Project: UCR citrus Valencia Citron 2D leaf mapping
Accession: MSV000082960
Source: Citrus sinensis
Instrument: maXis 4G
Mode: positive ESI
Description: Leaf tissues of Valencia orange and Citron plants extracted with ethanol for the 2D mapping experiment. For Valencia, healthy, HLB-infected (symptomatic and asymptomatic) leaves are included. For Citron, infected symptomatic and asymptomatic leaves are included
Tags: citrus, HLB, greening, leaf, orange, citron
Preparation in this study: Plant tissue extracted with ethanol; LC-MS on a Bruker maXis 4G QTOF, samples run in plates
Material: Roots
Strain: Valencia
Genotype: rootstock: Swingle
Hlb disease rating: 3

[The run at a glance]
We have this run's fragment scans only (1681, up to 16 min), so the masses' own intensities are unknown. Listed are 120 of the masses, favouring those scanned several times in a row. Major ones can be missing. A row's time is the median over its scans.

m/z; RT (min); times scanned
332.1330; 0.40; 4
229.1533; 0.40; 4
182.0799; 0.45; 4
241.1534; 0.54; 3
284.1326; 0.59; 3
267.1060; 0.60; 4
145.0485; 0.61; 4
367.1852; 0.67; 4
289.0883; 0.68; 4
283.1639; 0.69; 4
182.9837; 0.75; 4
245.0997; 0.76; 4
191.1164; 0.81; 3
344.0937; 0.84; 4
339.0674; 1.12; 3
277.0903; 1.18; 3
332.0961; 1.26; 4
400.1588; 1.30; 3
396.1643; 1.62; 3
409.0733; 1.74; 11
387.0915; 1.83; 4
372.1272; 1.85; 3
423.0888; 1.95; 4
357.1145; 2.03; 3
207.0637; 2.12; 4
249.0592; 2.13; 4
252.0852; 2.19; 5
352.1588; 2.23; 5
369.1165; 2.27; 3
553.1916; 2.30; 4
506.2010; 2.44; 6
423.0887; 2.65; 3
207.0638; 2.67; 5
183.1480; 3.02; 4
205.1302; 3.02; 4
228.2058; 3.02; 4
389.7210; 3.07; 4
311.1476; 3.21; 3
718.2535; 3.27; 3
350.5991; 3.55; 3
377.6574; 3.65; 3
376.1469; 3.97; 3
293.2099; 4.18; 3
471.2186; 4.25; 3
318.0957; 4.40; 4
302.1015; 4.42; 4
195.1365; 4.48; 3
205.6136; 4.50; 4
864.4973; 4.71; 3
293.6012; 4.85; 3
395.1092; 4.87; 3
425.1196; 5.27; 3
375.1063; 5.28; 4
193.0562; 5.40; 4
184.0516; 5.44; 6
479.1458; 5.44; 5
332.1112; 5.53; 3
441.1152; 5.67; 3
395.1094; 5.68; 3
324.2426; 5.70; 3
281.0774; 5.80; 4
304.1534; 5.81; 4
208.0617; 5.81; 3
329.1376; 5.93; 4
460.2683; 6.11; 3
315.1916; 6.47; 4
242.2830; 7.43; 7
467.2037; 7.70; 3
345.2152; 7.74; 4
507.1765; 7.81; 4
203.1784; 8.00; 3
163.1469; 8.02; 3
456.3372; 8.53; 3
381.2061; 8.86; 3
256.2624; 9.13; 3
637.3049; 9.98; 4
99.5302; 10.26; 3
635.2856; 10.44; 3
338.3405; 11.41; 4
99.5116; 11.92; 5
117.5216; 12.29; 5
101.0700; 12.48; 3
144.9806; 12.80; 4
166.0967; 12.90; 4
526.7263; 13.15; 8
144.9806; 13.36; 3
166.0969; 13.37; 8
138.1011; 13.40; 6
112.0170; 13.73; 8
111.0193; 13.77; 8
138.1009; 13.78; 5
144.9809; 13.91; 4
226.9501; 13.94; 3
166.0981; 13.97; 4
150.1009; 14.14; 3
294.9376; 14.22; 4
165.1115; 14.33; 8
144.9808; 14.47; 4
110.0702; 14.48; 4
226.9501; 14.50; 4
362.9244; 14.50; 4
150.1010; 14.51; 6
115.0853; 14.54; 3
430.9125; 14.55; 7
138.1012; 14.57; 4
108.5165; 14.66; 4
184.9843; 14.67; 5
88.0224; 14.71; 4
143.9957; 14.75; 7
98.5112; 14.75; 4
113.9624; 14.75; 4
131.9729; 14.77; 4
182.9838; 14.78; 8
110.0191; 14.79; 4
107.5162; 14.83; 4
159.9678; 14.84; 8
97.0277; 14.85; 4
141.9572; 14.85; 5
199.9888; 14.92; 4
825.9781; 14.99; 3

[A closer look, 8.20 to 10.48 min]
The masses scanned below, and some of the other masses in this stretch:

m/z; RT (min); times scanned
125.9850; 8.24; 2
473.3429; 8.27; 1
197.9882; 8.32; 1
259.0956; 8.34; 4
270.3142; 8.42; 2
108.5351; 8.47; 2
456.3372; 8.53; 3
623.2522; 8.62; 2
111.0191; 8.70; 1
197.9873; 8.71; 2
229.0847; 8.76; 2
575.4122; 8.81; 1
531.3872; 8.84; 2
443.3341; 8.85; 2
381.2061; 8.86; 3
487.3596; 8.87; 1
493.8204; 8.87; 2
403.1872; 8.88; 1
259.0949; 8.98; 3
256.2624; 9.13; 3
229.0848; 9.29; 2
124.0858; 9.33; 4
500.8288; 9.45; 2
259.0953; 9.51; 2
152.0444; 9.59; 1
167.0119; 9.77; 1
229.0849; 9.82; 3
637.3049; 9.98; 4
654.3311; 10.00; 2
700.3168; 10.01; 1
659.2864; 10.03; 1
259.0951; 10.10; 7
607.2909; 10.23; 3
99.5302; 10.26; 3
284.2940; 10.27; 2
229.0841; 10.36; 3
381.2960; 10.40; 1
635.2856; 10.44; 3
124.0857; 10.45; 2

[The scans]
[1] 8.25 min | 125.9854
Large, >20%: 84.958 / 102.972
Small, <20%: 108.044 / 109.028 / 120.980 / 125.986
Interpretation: Likely calcium adduct ion: CaC3H4NO2+. Estimated probability 0.65.

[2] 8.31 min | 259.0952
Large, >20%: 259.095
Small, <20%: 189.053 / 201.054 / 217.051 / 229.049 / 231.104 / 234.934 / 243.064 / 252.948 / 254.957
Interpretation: The ion is C15H15O4+. This scan alone may not settle the call.

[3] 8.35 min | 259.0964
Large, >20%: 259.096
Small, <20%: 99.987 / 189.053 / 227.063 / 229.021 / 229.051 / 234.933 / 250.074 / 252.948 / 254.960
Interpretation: Ion formula probably C15H15O4+.

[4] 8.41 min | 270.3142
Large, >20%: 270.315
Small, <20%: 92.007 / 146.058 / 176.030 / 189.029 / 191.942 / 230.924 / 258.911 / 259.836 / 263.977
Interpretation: Ion formula probably C18H40N+. This scan alone may not settle the call.

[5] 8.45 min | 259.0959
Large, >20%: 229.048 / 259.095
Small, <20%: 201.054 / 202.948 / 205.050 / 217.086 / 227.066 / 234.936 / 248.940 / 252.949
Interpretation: Ion formula probably C15H15O4+.

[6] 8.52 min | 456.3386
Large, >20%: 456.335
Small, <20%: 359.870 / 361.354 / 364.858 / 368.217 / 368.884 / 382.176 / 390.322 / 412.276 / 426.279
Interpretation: Ion formula probably C31H42N3+. This scan alone may not settle the call.

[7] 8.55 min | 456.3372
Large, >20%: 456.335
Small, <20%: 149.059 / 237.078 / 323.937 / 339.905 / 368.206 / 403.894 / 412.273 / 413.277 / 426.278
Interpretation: Tentatively ethyl violet, CCN(CC)c1ccc(C(=C2C=CC(=[N+](CC)CC)C=C2)c2ccc(N(CC)CC)cc2)cc1 (C31H42N3, [M]+). Estimated probability 0.66.
Structure candidates for C31H42N3 [M]+, most likely first:
  66% ethyl violet, CCN(CC)c1ccc(C(=C2C=CC(=[N+](CC)CC)C=C2)c2ccc(N(CC)CC)cc2)cc1
  34% not listed
Peak assignments:
  456.335 precursor
  412.273 C28H34N3+

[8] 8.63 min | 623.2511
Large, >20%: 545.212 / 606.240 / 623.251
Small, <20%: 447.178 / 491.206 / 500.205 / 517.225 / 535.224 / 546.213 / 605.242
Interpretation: Ion formula probably C35H35N4O7+. Estimated probability 0.60.
Peak assignments:
  623.251 precursor
  545.212 C33H29N4O4+
  535.224 C33H31N2O5+
  517.225 C32H29N4O3+
  500.205 C30H30NO6+
  491.206 C30H27N4O3+

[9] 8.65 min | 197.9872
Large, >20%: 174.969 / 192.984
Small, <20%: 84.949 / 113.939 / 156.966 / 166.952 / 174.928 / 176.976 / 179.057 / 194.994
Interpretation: Likely inorganic or metal-containing ion. Estimated probability 0.80.

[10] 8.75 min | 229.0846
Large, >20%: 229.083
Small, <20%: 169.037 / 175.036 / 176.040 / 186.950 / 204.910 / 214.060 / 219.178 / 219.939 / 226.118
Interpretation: The ion is C14H13O3+. This scan alone may not settle the call.

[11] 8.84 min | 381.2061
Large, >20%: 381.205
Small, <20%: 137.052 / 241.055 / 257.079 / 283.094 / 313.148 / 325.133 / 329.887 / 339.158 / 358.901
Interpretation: Ion formula probably C24H29O4+. This scan alone may not settle the call.

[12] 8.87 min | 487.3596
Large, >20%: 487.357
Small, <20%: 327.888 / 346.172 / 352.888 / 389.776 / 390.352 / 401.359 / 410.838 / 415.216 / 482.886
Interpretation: Ion formula probably C25H52NaO7+. Another ion of the same compound would help confirm this.

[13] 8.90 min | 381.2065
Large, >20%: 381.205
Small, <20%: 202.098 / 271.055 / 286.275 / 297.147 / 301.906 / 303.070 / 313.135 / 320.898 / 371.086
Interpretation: Ion formula probably C24H29O4+. This scan alone may not settle the call.

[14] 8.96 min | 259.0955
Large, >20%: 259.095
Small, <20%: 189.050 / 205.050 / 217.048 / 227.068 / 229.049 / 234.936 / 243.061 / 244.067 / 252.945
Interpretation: Ion formula probably C15H15O4+.

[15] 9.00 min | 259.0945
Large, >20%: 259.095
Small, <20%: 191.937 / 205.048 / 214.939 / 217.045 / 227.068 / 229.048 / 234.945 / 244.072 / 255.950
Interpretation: The ion is C15H15O4+. This scan alone may not settle the call.

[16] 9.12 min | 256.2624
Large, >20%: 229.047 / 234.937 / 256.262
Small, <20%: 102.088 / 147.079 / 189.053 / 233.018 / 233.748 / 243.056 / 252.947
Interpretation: Ion formula probably C16H34NO+. This scan alone may not settle the call. Some main peaks are unassigned, so the spectrum may be mixed.

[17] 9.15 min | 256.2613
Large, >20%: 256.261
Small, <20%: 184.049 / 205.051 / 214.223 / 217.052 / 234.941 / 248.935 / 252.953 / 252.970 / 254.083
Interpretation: Ion formula probably C16H34NO+. This scan alone may not settle the call.

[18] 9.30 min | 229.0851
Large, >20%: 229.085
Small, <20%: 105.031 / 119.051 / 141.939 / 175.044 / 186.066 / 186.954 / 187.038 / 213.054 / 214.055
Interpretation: The ion is C14H13O3+. This scan alone may not settle the call.

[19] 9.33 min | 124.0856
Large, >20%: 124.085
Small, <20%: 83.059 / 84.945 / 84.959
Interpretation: Likely inorganic or metal-containing ion. This scan alone may not settle the call. Estimated probability 0.75.

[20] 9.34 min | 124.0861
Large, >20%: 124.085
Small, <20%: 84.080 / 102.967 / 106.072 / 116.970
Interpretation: Ion formula probably C6H10N3+.

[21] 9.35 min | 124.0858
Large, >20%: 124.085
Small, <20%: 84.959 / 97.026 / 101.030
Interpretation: Ion formula probably C6H10N3+. This scan alone may not settle the call.

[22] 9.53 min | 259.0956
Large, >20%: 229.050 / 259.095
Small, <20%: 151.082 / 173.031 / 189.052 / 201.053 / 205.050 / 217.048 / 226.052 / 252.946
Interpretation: Ion formula probably C15H15O4+.

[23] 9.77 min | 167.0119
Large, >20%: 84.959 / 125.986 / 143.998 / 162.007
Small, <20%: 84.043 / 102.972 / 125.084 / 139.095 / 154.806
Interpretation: Likely inorganic or metal-containing ion. Estimated probability 0.80.

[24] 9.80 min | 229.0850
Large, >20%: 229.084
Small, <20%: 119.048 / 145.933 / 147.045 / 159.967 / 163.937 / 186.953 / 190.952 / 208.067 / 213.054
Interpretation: The ion is C14H13O3+. This scan alone may not settle the call.

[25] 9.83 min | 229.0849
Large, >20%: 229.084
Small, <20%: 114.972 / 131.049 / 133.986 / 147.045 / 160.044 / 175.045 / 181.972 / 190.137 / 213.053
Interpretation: The ion is C14H13O3+. This scan alone may not settle the call.

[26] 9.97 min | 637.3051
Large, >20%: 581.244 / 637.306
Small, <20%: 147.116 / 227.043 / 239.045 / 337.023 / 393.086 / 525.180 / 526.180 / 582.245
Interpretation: Ion formula probably C33H51O8P2+. Estimated probability 0.58.
Peak assignments:
  637.306 precursor
  581.244 C29H43O8P2+
  525.180 C25H35O8P2+
  393.086 C15H23O8P2+
  239.045 C11H12O4P+
  147.116 C11H15+

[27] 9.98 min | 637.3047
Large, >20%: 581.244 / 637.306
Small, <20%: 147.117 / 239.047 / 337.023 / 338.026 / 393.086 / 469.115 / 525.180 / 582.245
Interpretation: Ion formula probably C33H51O8P2+. Estimated probability 0.58.
Peak assignments:
  637.306 precursor
  581.244 C29H43O8P2+
  525.180 C25H35O8P2+
  469.115 C21H27O8P2+
  393.086 C15H23O8P2+
  147.117 C11H15+

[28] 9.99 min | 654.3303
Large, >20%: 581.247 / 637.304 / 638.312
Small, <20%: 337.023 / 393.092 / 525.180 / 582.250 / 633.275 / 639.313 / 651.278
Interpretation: Ion formula probably C23H49N7NaO13+. Another ion of the same compound would help confirm this.

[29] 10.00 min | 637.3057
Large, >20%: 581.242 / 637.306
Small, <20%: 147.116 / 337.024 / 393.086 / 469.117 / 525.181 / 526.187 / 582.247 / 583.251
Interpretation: Ion formula probably C33H51O8P2+. Estimated probability 0.58.
Structure candidates for C33H50O8P2 [M+H]+, most likely first:
  47% CC(C)(C)c1ccc(OP2(=O)OCC3(CO2)COP(=O)(Oc2ccc(C(C)(C)C)cc2C(C)(C)C)OC3)c(C(C)(C)C)c1
  53% not listed
Peak assignments:
  637.306 precursor
  581.242 C29H43O8P2+
  525.181 C25H35O8P2+
  469.117 C21H27O8P2+
  393.086 C15H23O8P2+
  147.116 C11H15+

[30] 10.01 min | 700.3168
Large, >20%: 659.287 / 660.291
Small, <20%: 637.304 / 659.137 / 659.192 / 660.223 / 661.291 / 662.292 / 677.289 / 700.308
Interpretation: Ranked ion formulas (unconfirmed): C33H50NO15+, score 0.17. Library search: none.

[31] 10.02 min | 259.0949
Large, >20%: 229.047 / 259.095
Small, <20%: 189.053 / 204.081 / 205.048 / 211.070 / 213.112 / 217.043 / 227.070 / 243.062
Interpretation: Ion formula probably C15H15O4+. Estimated probability 0.86.
Structure candidates for C15H14O4 [M+H]+, most likely first:
  11% Xanthoxyletin, COc1c2c(cc3oc(=O)ccc13)OC(C)(C)C=C2
  5% Luvangetin, COc1c2c(cc3ccc(=O)oc13)C=CC(C)(C)O2
  5% Alloxanthoxyletin, COc1cc2oc(=O)ccc2c2c1C=CC(C)(C)O2
  79% not listed
Peak assignments:
  259.095 precursor
  243.062 C14H11O4+
  229.047 C13H9O4+
  227.070 C14H11O3+
  205.048 C11H9O4+
  189.053 C11H9O3+

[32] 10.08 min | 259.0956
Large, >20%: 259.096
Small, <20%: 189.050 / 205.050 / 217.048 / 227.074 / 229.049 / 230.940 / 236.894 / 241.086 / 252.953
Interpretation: Ion formula probably C15H15O4+.

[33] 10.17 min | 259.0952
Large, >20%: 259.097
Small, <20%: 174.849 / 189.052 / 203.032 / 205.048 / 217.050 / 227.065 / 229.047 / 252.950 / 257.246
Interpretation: Ion formula probably C15H15O4+.

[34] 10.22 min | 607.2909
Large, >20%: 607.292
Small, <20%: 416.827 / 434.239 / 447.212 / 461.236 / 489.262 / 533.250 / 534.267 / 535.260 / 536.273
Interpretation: Ion C36H39N4O5+, likely [M+H]+ of C36H38N4O5; structure open. This scan alone may not settle the call. Estimated probability 0.75.
Peak assignments:
  607.292 precursor
  536.273 C35H38NO4+
  535.260 C34H35N2O4+
  534.267 C34H36N3O3+
  533.250 C33H33N4O3+
  434.239 C26H32N3O3+

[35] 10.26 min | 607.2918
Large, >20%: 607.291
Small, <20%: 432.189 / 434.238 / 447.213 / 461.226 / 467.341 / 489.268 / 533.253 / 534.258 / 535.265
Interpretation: Ion C36H39N4O5+, likely [M+H]+ of C36H38N4O5; structure open. This scan alone may not settle the call. Estimated probability 0.74.
Peak assignments:
  607.291 precursor
  535.265 C33H35N4O3+
  533.253 C33H33N4O3+
  434.238 C26H32N3O3+

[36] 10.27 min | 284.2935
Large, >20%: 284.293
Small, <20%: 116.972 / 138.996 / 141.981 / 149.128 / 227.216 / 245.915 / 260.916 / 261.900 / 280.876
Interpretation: Ion formula probably C18H38NO+. This scan alone may not settle the call.

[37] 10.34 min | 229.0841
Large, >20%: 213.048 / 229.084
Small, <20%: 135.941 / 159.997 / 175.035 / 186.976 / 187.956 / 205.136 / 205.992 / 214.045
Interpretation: The ion is C14H13O3+. This scan alone may not settle the call.

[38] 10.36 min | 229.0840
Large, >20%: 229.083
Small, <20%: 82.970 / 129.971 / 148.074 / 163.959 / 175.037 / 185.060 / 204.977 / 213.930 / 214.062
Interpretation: The ion is C14H13O3+. This scan alone may not settle the call.

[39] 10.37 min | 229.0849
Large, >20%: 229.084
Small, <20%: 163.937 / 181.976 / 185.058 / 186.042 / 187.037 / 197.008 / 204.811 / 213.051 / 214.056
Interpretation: The ion is C14H13O3+. This scan alone may not settle the call.

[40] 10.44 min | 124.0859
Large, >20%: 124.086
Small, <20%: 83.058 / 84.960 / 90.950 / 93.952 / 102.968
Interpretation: Ion formula probably C6H10N3+. This scan alone may not settle the call.

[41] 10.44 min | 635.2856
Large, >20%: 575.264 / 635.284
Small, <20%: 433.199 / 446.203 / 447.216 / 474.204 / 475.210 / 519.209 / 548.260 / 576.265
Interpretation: Ion C37H39N4O6+, likely [M+H]+ of C37H38N4O6; structure open. This scan alone may not settle the call. Estimated probability 0.87.
Peak assignments:
  635.284 precursor
  575.264 C35H35N4O4+
  519.209 C34H31O5+
  446.203 C26H28N3O4+

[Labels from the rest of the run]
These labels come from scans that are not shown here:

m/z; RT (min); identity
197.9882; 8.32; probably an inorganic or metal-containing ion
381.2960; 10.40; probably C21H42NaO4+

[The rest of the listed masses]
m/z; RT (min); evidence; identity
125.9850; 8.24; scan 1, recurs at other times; probably a calcium adduct ion (perhaps background, or a peak's tail)
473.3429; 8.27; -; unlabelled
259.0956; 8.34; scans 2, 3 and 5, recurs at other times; probably C15H15O4+ (perhaps background, or a peak's tail)
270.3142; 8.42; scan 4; tentatively C18H40N+
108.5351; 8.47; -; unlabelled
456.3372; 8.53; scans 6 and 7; tentatively ethyl violet, C31H42N3 [M]+, usually a lab contaminant
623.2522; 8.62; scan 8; tentatively C35H35N4O7+
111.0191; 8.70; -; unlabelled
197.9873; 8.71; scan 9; probably an inorganic or metal-containing ion
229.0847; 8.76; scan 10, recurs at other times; probably C14H13O3+ (perhaps background, or a peak's tail)
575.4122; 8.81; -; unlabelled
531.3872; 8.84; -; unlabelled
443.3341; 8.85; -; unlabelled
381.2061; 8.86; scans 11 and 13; tentatively C24H29O4+
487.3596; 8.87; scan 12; tentatively C25H52NaO7+
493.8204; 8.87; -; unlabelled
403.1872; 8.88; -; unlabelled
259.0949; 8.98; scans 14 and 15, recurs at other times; tentatively C15H15O4+ (perhaps background, or a peak's tail)
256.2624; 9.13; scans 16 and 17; tentatively C16H34NO+ (the spectrum may be mixed)
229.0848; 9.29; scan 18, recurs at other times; probably C14H13O3+ (perhaps background, or a peak's tail)
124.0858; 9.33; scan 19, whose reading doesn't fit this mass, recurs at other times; unlabelled (perhaps background, or a peak's tail)
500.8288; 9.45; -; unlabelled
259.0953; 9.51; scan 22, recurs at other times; tentatively C15H15O4+ (perhaps background, or a peak's tail)
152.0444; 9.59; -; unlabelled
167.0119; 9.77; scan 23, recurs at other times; probably an inorganic or metal-containing ion (perhaps background, or a peak's tail)
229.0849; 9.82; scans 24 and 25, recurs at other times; probably C14H13O3+ (perhaps background, or a peak's tail)
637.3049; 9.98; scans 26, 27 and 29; tentatively C33H51O8P2+
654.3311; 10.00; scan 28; tentatively C23H49N7NaO13+
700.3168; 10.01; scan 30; unlabelled
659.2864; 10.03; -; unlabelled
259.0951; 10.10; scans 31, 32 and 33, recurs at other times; tentatively C15H15O4+ (perhaps background, or a peak's tail)
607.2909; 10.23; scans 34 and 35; probably C36H38N4O5 [M+H]+
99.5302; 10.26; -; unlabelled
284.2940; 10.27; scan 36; tentatively C18H38NO+
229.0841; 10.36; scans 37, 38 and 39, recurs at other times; probably C14H13O3+ (perhaps background, or a peak's tail)
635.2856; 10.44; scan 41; probably C37H38N4O6 [M+H]+
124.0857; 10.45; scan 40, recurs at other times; tentatively C6H10N3+ (perhaps background, or a peak's tail)